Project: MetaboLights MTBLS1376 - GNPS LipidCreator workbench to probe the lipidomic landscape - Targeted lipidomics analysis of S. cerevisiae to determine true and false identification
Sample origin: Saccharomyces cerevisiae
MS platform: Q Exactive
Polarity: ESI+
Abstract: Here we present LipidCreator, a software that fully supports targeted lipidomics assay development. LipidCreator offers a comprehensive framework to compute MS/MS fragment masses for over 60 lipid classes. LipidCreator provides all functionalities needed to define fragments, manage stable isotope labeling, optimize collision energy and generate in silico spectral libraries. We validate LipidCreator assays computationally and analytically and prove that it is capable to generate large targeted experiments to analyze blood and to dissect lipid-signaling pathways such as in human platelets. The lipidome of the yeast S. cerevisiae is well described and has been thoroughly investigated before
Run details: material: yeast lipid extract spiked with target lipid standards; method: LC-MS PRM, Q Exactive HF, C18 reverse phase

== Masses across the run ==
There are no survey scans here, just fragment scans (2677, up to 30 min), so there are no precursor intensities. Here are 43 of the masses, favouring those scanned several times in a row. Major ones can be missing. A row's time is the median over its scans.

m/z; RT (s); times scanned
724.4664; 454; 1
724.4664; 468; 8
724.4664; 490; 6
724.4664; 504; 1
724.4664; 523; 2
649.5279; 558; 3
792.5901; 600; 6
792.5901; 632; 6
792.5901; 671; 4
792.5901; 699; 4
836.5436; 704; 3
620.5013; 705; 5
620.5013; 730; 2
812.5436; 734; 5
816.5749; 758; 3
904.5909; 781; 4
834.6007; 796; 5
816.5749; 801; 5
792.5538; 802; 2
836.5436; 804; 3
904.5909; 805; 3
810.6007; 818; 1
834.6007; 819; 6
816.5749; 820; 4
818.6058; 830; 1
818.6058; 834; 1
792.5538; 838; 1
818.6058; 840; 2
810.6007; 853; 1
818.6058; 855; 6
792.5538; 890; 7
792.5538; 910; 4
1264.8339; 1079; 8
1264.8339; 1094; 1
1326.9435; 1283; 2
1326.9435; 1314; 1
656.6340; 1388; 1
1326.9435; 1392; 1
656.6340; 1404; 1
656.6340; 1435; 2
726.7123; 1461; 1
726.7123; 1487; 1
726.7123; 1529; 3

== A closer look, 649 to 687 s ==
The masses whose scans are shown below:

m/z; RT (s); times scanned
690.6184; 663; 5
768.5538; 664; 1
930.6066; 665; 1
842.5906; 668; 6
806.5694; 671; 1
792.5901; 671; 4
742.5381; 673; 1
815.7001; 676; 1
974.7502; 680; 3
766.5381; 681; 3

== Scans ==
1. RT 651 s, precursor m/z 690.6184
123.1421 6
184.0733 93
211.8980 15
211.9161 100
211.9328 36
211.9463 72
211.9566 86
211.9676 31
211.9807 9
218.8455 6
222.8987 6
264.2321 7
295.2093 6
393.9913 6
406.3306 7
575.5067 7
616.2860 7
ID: Likely inorganic or metal-containing ion. (p = 0.80)

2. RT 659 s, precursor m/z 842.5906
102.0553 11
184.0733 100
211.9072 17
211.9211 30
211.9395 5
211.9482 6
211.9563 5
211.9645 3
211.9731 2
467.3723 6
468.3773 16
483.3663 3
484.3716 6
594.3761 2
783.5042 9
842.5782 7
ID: Ion formula probably C46H85NO10P+. This scan alone may not settle the call. (p = 0.75).
Peak formulas, by exact mass:
- m/z 102.0553 C4H8NO2+
- m/z 184.0733 C5H15NO4P+
- m/z 467.3723 C28H51O5+

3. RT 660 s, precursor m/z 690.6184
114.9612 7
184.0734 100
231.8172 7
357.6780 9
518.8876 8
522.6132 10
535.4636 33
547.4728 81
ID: Likely inorganic or metal-containing ion. This scan alone may not settle the call. (p = 0.78)

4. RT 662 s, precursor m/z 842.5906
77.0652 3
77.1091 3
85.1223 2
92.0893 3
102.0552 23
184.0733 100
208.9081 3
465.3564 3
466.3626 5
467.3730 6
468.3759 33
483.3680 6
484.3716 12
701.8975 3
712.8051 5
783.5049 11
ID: Likely formula C46H84NO10P ([M+H]+, ion C46H85NO10P+). (p = 0.74). Likely class: Glycerophospholipids.
Peak formulas, by exact mass:
- m/z 102.0552 C4H8NO2+
- m/z 184.0733 C5H15NO4P+
- m/z 467.3730 C28H51O5+
- m/z 483.3680 C28H51O6+

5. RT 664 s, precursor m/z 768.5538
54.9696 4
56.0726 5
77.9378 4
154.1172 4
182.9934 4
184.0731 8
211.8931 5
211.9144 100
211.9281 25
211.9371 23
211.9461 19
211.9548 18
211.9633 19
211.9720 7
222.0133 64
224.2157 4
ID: Ion formula probably C43H79NO8P+. Much of the strong signal is not assigned to this ion.

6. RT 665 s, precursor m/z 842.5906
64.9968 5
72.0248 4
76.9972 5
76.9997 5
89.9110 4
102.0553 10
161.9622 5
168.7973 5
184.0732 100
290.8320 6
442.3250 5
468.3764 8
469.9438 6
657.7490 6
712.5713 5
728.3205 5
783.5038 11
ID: Ion formula probably C46H85NO10P+. This scan alone may not settle the call. (p = 0.75).
Peak formulas, by exact mass:
- m/z 102.0553 C4H8NO2+
- m/z 184.0732 C5H15NO4P+

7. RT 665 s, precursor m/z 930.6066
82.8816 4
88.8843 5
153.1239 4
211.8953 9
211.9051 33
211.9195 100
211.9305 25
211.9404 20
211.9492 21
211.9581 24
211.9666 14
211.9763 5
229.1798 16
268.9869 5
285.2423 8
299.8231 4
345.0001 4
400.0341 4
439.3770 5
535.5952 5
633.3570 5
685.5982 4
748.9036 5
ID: Ion formula probably C49H89NO13P+. Much of the strong signal is not assigned to this ion.

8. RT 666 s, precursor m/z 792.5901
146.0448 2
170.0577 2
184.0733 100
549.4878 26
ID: [M+H]+ of PC O-38:6, C46H82NO7P (rule-based lipid annotation).
Peak formulas, by exact mass:
- m/z 184.0733 C5H15NO4P+
- m/z 549.4878 C35H65O4+

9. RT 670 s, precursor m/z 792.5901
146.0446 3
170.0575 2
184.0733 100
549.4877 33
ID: [M+H]+ of PC O-38:6, C46H82NO7P (rule-based lipid annotation).
Peak formulas, by exact mass:
- m/z 184.0733 C5H15NO4P+
- m/z 549.4877 C35H65O4+

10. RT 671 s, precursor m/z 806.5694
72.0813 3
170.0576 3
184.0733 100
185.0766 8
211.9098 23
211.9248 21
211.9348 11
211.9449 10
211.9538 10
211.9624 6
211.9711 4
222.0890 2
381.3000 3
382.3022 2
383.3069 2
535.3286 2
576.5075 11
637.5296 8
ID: PC 38:6, C46H80NO8P, [M+H]+; phosphatidylcholine by its class-specific fragments.
Peak formulas, by exact mass:
- m/z 184.0733 C5H15NO4P+

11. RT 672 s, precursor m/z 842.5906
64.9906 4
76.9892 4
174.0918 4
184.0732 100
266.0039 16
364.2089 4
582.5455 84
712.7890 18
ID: Likely formula C46H84NO10P ([M+H]+, ion C46H85NO10P+). (p = 0.72). Likely class: Glycerophospholipids.
Peak formulas, by exact mass:
- m/z 184.0732 C5H15NO4P+
- m/z 582.5455 C36H72NO4+

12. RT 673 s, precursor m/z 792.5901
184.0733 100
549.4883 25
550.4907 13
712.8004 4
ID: Level 3: PC O-38:6 | C46H82NO7P | [M+H]+.
Peak formulas, by exact mass:
- m/z 184.0733 C5H15NO4P+
- m/z 549.4883 C35H65O4+

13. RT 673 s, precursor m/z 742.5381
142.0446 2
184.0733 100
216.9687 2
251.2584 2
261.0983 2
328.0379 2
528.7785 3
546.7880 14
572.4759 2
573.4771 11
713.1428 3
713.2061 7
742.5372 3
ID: Ion formula C41H77NO8P+; adduct and structure open. (p = 0.99). Likely class: Glycerophospholipids.
Peak formulas, by exact mass:
- m/z 184.0733 C5H15NO4P+
- m/z 573.4771 C36H63NO4+•
- m/z 742.5372 precursor

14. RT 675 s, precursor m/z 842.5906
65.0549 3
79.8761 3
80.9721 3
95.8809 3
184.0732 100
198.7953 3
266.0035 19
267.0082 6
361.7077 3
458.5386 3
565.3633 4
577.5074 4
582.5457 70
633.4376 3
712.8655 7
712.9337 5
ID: Likely formula C46H84NO10P ([M+H]+, ion C46H85NO10P+). (p = 0.71). Likely class: Glycerophospholipids.
Peak formulas, by exact mass:
- m/z 184.0732 C5H15NO4P+
- m/z 582.5457 C36H72NO4+

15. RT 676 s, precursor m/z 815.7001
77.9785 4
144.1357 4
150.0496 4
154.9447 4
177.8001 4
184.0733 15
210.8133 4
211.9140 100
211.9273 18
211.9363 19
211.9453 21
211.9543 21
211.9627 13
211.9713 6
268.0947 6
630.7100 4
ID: Ion formula C47H96N2O6P+; adduct and structure open. Much of the strong signal is not assigned to this ion.

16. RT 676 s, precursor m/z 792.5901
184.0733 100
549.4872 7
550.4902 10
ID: ether phosphatidylcholine; PC O-38:6; C46H82NO7P; [M+H]+.
Peak formulas, by exact mass:
- m/z 184.0733 C5H15NO4P+
- m/z 549.4872 C35H65O4+

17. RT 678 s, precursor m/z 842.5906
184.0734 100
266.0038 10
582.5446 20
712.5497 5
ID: Likely formula C46H84NO10P ([M+H]+, ion C46H85NO10P+). (p = 0.71). Likely class: Glycerophospholipids.
Peak formulas, by exact mass:
- m/z 184.0734 C5H15NO4P+
- m/z 582.5446 C36H72NO4+

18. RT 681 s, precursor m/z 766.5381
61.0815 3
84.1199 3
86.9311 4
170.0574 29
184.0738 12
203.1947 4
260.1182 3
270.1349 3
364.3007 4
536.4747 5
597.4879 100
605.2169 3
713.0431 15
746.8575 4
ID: [M+H]+ of C43H76NO8P; a weak lead is CCC=CCC=CCC=CCCCCCCCC(=O)OC(COC(=O)CCCCCCCC=CCC=CCCCCC)COP(=O)(O)OCCN(C)C or something close to it. (p = 0.51). Likely class: Glycerophospholipids.
Peak formulas, by exact mass:
- m/z 170.0574 C4H13NO4P+
- m/z 184.0738 C5H15NO4P+
- m/z 597.4879 C39H65O4+

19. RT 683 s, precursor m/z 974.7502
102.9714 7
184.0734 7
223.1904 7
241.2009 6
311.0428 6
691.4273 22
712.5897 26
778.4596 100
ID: Ion formula probably C54H104NO13+. Much of the strong signal is not assigned to this ion.

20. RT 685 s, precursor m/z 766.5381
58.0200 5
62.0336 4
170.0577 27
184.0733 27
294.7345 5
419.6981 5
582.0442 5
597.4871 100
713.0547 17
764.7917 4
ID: [M+H]+ of C43H76NO8P; a weak lead is CCC=CCC=CCC=CCCCCCCCC(=O)OC(COC(=O)CCCCCCCC=CCC=CCCCCC)COP(=O)(O)OCCN(C)C or something close to it. (p = 0.51). Likely class: Glycerophospholipids.
Peak formulas, by exact mass:
- m/z 170.0577 C4H13NO4P+
- m/z 184.0733 C5H15NO4P+

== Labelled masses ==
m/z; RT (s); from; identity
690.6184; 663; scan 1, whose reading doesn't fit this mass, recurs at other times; unlabelled (perhaps background, or a peak's tail)
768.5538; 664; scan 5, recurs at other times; tentatively C43H79NO8P+ (the spectrum may be mixed) (perhaps background, or a peak's tail)
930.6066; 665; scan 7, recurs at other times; tentatively C49H89NO13P+ (the spectrum may be mixed) (perhaps background, or a peak's tail)
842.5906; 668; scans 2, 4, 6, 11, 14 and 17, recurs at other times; probably C46H84NO10P [M+H]+ (perhaps background, or a peak's tail)
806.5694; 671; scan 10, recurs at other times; PC 38:6, C46H80NO8P [M+H]+ (perhaps background, or a peak's tail)
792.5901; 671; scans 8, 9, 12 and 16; PC O-38:6, C46H82NO7P [M+H]+
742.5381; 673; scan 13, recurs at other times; C41H77NO8P+ (perhaps background, or a peak's tail)
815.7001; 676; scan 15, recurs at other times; probably C47H96N2O6P+ (the spectrum may be mixed) (perhaps background, or a peak's tail)
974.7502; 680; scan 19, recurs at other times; tentatively C54H104NO13+ (the spectrum may be mixed) (perhaps background, or a peak's tail)
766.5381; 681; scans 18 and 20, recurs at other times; tentatively CCC=CCC=CCC=CCCCCCCCC(=O)OC(COC(=O)CCCCCCCC=CCC=CCCCCC)COP(=O)(O)OCCN(C)C or an isomer, C43H76NO8P [M+H]+ (perhaps background, or a peak's tail)